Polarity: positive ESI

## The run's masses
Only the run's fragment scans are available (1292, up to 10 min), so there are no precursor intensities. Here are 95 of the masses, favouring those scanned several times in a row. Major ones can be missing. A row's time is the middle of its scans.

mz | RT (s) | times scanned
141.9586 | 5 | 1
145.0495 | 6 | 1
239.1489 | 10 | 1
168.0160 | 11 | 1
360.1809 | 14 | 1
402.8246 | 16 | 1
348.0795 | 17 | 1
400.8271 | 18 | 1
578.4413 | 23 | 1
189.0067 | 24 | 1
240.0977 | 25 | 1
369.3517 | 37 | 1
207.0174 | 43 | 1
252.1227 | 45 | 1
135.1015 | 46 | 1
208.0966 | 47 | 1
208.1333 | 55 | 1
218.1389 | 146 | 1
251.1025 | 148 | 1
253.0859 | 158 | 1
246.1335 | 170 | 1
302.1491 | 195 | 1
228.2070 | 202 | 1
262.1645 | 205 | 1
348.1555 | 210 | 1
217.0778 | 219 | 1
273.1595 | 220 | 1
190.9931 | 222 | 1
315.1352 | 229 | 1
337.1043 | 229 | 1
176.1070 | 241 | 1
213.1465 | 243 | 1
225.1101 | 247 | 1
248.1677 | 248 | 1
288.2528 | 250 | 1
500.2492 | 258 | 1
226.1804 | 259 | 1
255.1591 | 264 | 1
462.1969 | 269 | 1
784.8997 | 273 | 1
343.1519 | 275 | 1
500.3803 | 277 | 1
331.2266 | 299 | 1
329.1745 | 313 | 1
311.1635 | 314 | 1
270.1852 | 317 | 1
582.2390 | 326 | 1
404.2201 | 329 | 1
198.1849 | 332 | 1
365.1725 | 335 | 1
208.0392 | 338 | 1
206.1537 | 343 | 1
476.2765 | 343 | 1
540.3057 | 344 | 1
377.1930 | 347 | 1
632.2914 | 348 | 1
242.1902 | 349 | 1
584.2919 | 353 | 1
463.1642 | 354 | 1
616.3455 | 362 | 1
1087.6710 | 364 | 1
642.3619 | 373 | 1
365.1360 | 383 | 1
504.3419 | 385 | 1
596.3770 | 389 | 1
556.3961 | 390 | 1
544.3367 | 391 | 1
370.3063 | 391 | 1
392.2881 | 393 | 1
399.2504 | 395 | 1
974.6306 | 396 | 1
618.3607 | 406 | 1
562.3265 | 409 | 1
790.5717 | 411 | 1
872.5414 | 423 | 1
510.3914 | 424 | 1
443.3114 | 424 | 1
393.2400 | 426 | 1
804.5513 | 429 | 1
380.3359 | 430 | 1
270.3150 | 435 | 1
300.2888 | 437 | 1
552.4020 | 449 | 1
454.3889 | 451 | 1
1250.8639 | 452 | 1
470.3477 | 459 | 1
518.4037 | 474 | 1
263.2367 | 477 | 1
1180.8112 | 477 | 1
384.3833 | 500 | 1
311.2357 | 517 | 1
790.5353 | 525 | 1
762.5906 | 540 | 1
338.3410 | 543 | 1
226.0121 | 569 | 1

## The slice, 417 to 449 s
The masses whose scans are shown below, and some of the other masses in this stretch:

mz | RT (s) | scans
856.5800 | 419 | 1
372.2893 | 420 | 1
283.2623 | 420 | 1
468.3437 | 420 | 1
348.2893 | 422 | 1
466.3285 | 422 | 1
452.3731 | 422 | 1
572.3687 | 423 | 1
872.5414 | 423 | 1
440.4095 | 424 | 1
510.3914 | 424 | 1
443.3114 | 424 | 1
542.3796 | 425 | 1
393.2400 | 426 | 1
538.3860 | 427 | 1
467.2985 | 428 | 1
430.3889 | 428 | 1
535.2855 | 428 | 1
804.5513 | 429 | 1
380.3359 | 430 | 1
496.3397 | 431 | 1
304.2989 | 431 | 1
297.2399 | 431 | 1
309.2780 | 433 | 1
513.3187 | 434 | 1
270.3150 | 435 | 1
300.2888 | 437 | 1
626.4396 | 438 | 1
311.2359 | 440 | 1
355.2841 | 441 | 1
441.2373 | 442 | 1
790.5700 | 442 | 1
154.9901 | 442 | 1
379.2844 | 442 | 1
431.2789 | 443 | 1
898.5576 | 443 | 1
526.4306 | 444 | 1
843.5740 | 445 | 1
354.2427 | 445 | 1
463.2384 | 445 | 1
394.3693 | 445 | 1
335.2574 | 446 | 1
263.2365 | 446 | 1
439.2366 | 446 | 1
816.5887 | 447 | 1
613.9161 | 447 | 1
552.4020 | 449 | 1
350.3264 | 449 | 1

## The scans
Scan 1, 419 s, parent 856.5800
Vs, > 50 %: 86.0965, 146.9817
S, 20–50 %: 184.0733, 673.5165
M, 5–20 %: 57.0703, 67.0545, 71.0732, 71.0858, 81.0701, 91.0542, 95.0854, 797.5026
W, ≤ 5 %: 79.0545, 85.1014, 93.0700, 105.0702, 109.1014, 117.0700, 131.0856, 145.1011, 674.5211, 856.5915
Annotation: Lipid PC 40:6 (C48H84NO8P, [M+Na]+); chains and positions are not fixed. Estimated probability 0.92.
Peaks:
  856.5915 precursor
  146.9817 C2H5NaO4P+
  131.0856 C10H11+
  109.1014 C8H13+
  105.0702 C8H9+
  95.0854 C7H11+
  93.0700 C7H9+
  91.0542 C7H7+
  86.0965 C5H12N+
  85.1014 C6H13+
  81.0701 C6H9+
  71.0858 C5H11+
  67.0545 C5H7+
  57.0703 C4H9+

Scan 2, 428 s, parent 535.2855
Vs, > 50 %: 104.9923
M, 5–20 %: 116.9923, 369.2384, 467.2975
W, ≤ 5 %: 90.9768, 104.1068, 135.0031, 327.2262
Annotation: Formula candidates: C26H48O7PS+, score 0.11.

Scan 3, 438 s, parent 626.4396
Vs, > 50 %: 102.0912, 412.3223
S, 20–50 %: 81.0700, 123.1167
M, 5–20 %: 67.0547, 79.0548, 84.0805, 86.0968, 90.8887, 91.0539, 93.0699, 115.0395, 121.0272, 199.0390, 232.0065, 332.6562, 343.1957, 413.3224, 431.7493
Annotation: Fragments with one fitting formula: 123.1167 C9H15+, 115.0395 C5H7O3+, 102.0912 C5H12NO+, 93.0699 C7H9+, 91.0539 C7H7+, 86.0968 C5H12N+, 84.0805 C5H10N+, 81.0700 C6H9+, 79.0548 C6H7+, 67.0547 C5H7+.

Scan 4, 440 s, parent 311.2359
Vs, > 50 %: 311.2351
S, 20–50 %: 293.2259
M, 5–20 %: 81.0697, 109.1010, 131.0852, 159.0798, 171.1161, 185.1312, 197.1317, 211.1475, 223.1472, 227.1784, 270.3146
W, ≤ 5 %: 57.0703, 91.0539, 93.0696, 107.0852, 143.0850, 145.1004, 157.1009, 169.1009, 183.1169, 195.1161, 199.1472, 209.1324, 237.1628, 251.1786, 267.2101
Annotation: Mass differences fit H2O to 293.2259. Fragments with one fitting formula: 171.1161 C13H15+, 169.1009 C13H13+, 157.1009 C12H13+, 145.1004 C11H13+, 143.0850 C11H11+, 131.0852 C10H11+, 109.1010 C8H13+, 107.0852 C8H11+, 93.0696 C7H9+, 91.0539 C7H7+, 81.0697 C6H9+, 57.0703 C4H9+.

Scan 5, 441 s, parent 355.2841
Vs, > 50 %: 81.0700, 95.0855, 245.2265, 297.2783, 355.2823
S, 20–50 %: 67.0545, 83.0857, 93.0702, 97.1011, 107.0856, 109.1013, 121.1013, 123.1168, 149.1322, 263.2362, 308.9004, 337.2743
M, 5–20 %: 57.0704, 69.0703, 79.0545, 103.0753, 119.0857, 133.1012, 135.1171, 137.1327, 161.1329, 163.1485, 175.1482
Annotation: Ion C21H39O4+, likely [M+H]+ of C21H38O4; structure open. Estimated probability 0.95.
Peaks:
  355.2823 precursor
  337.2743 C21H37O3+ loss of H2O
  297.2783 C19H37O2+ loss of C2H2O2
  263.2362 C18H31O+ loss of C3H8O3
  245.2265 C18H29+
  175.1482 C13H19+
  163.1485 C12H19+ loss of C9H20O4
  161.1329 C12H17+
  149.1322 C11H17+
  137.1327 C10H17+
  135.1171 C10H15+
  133.1012 C10H13+
  123.1168 C9H15+
  121.1013 C9H13+
  119.0857 C9H11+
  109.1013 C8H13+
  107.0856 C8H11+
  103.0753 C5H11O2+
  97.1011 C7H13+
  95.0855 C7H11+
  93.0702 C7H9+
  83.0857 C6H11+
  81.0700 C6H9+
  79.0545 C6H7+
  69.0703 C5H9+
  67.0545 C5H7+
  57.0704 C4H9+

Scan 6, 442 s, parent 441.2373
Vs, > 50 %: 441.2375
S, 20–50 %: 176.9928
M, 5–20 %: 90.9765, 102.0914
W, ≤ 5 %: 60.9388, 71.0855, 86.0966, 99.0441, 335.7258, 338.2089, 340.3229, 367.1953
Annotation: [M+Na]+ of C21H39O6P; a weak lead is CPA(18:1(9Z)/0:0), CCCCCCCCC=CCCCCCCCC(=O)OCC1COP(=O)(O)O1 or something close to it. A better scan would help confirm this. Estimated probability 0.64.
Peaks:
  441.2375 precursor
  176.9928 C3H7NaO5P+
  99.0441 C5H7O2+
  71.0855 C5H11+

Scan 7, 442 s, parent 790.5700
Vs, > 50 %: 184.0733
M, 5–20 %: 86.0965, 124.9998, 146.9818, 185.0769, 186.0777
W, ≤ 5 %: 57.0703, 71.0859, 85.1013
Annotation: Ion formula probably C44H82NNaO7P+. Estimated probability 0.56. Likely class: Glycerophospholipids.
Peaks:
  146.9818 C2H5NaO4P+
  86.0965 C5H12N+

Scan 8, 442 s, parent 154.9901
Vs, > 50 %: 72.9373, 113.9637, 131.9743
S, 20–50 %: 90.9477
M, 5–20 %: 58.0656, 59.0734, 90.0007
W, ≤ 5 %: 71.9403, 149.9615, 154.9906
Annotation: Reads as inorganic or metal-containing ion. Estimated probability 0.80.

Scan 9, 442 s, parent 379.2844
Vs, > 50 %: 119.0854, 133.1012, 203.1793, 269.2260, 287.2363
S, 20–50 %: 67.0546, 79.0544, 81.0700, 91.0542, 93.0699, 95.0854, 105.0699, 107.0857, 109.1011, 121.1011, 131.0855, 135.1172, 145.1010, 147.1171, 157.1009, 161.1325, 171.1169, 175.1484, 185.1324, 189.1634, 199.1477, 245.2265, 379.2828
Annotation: Ion C23H39O4+, likely [M+H]+ of C23H38O4; structure open. Estimated probability 0.99. Likely class: Glycerolipids.
Peaks:
  379.2828 precursor
  287.2363 C20H31O+ loss of C3H8O3
  269.2260 C20H29+
  245.2265 C18H29+ loss of C5H10O4
  203.1793 C15H23+ loss of C8H16O4
  199.1477 C15H19+
  189.1634 C14H21+ loss of C9H18O4
  185.1324 C14H17+
  175.1484 C13H19+
  171.1169 C13H15+
  161.1325 C12H17+
  157.1009 C12H13+
  147.1171 C11H15+
  145.1010 C11H13+
  135.1172 C10H15+
  133.1012 C10H13+
  131.0855 C10H11+
  121.1011 C9H13+
  119.0854 C9H11+
  109.1011 C8H13+
  107.0857 C8H11+
  105.0699 C8H9+
  95.0854 C7H11+
  93.0699 C7H9+
  91.0542 C7H7+
  81.0700 C6H9+
  79.0544 C6H7+
  67.0546 C5H7+

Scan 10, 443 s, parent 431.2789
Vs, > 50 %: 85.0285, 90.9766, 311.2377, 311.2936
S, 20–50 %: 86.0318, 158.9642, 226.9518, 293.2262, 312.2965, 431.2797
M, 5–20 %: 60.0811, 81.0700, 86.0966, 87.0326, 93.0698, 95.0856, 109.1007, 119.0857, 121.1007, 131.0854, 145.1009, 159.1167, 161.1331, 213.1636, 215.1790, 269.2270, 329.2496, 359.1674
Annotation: Mass differences fit C6H10O5 to 269.2270. Fragments with one fitting formula: 161.1331 C12H17+, 159.1167 C12H15+, 145.1009 C11H13+, 131.0854 C10H11+, 121.1007 C9H13+, 119.0857 C9H11+, 109.1007 C8H13+, 95.0856 C7H11+, 93.0698 C7H9+, 86.0966 C5H12N+, 85.0285 C4H5O2+, 81.0700 C6H9+, 60.0811 C3H10N+. Commonly read as 85.0285 (the acylcarnitine marker), though other structures fit.

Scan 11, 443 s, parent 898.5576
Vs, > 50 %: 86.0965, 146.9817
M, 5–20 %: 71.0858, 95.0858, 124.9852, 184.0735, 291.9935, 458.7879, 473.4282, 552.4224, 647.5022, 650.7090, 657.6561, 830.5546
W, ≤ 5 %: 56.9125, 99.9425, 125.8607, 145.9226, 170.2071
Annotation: Fragments with one fitting formula: 95.0858 C7H11+, 86.0965 C5H12N+, 71.0858 C5H11+.

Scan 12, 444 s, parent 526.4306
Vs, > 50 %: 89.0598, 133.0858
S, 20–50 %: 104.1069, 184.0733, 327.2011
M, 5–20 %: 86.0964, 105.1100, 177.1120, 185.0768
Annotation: Fragments with one fitting formula: 133.0858 C6H13O3+, 104.1069 C5H14NO+, 89.0598 C4H9O2+, 86.0964 C5H12N+. Commonly read as 133.0858 (polyethylene glycol unit), 104.1069 (choline), 89.0598 (polyethylene glycol unit), though other structures fit.

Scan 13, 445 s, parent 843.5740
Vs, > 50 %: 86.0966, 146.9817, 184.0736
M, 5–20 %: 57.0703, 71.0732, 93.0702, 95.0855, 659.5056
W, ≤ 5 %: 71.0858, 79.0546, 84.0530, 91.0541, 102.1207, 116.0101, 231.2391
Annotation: Fragments with one fitting formula: 95.0855 C7H11+, 93.0702 C7H9+, 86.0966 C5H12N+, 57.0703 C4H9+.

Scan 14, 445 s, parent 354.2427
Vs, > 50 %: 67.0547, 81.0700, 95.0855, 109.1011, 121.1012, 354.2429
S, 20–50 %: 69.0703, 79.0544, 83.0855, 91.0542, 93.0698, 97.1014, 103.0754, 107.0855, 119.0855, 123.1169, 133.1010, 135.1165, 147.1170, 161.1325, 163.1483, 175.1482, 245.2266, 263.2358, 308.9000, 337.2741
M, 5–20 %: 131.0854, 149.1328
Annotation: Formula candidates: C23H32NO2+, score 0.88. Assuming C23H32NO2+: fragments: 245.2266 C18H29+, 175.1482 C13H19+, 163.1483 C12H19+, 161.1325 C12H17+, 149.1328 C11H17+, 147.1170 C11H15+, 135.1165 C10H15+, 133.1010 C10H13+, 131.0854 C10H11+, 123.1169 C9H15+, 121.1012 C9H13+, 119.0855 C9H11+, 109.1011 C8H13+, 107.0855 C8H11+, 103.0754 C5H11O2+, 97.1014 C7H13+, 95.0855 C7H11+, 93.0698 C7H9+, 91.0542 C7H7+, 83.0855 C6H11+, 81.0700 C6H9+, 79.0544 C6H7+, 69.0703 C5H9+, 67.0547 C5H7+.

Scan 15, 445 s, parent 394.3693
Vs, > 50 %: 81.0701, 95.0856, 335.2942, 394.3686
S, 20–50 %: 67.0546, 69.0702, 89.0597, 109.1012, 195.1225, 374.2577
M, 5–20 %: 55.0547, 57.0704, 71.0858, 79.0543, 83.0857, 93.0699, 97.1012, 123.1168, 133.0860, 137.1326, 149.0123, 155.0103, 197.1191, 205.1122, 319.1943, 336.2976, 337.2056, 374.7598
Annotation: Ion C25H48NO2+, likely [M]+ of C25H48NO2; structure open. A better scan would help confirm this. Estimated probability 0.79.
Peaks:
  394.3686 precursor
  335.2942 C22H39O2+ loss of C3H9N
  137.1326 C10H17+
  123.1168 C9H15+
  109.1012 C8H13+
  97.1012 C7H13+
  95.0856 C7H11+
  93.0699 C7H9+
  83.0857 C6H11+
  81.0701 C6H9+
  79.0543 C6H7+
  71.0858 C5H11+
  69.0702 C5H9+
  67.0546 C5H7+
  57.0704 C4H9+
  55.0547 C4H7+

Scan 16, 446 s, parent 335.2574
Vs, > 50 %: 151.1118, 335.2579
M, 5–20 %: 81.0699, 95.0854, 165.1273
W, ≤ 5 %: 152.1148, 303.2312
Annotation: Ion C21H35O3+, likely [M+H]+ of C21H34O3; structure open. Estimated probability 0.84.
Candidates for C21H34O3 [M+H]+, with the chance of each:
  0.16 CCCc1oc(C=CCCCCCCCCC(=O)OC)c(C)c1C (in silico)
  0.03 COC(=O)CC(C)CCC1(C)C2=C(CCC1C)C(C)(C)C(=O)CC2
  0.81 something else
Peaks:
  335.2579 precursor
  303.2312 C20H31O2+ loss of CH4O
  165.1273 C11H17O+ loss of C10H18O2
  151.1118 C10H15O+ loss of C11H20O2
  95.0854 C7H11+
  81.0699 C6H9+

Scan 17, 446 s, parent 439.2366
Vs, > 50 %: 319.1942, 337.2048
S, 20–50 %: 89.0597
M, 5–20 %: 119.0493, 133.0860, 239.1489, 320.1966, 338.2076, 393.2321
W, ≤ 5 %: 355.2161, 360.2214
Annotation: Mass differences fit CH2O2 to 393.2321. Fragments with one fitting formula: 133.0860 C6H13O3+, 89.0597 C4H9O2+. Commonly read as 89.0597 (polyethylene glycol unit), though other structures fit.

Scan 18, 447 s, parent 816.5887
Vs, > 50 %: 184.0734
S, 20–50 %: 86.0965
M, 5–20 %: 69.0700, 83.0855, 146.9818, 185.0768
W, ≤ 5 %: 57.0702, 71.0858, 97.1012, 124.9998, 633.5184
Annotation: Ion formula probably C46H84NNaO7P+. Estimated probability 0.57. Likely class: Glycerophospholipids.
Peaks:
  146.9818 C2H5NaO4P+
  97.1012 C7H13+
  86.0965 C5H12N+
  83.0855 C6H11+
  69.0700 C5H9+
  57.0702 C4H9+

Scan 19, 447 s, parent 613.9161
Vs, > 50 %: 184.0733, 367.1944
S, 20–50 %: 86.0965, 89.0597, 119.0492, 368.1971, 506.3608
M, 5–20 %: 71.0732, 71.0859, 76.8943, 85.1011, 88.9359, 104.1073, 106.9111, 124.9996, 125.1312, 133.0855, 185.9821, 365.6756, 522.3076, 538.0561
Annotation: Fragments with one fitting formula: 104.1073 C5H14NO+, 89.0597 C4H9O2+, 86.0965 C5H12N+, 85.1011 C6H13+, 71.0859 C5H11+. Commonly read as 89.0597 (polyethylene glycol unit), though other structures fit.

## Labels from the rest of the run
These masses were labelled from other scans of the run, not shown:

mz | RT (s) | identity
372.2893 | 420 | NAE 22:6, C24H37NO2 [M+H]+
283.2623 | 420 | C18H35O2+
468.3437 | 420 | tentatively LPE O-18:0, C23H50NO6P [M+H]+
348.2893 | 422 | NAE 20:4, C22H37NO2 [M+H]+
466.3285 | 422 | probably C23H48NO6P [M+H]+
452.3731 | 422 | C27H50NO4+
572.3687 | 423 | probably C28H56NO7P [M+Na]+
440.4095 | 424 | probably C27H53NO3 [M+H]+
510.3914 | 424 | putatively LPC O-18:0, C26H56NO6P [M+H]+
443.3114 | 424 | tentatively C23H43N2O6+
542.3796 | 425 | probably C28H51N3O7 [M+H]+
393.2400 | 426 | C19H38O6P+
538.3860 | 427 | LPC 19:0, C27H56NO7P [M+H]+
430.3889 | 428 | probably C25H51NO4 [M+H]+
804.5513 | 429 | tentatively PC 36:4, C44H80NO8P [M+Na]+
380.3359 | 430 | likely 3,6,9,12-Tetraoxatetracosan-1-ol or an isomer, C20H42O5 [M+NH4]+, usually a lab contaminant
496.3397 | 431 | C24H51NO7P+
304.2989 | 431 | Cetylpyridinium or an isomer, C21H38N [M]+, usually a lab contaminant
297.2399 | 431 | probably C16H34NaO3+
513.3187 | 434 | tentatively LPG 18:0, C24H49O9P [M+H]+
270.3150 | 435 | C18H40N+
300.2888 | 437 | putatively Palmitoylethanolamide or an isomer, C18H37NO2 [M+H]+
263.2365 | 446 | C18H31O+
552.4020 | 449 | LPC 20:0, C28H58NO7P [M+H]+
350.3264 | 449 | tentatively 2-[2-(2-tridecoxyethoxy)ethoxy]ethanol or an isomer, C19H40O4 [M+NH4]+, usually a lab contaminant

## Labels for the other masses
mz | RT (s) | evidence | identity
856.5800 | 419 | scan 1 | PC 40:6, C48H84NO8P [M+Na]+
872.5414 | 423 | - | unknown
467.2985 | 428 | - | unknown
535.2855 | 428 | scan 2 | unknown
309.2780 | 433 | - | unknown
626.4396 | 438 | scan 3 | unknown
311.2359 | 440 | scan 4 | unknown
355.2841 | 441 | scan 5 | probably C21H38O4 [M+H]+
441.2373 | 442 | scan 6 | tentatively CPA(18:1(9Z)/0:0) or an isomer, C21H39O6P [M+Na]+
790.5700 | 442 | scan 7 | tentatively C44H82NNaO7P+
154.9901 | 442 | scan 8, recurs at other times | probably an inorganic or metal-containing ion (perhaps background, or a peak's tail)
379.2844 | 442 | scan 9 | probably C23H38O4 [M+H]+
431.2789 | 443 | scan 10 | unknown
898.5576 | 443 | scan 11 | unknown
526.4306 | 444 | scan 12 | unknown
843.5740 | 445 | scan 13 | unknown
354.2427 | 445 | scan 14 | unknown
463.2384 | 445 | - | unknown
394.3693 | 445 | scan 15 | probably C25H48NO2 [M]+
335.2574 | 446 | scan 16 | probably C21H34O3 [M+H]+
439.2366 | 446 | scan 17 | unknown
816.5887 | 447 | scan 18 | tentatively C46H84NNaO7P+
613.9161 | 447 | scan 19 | unknown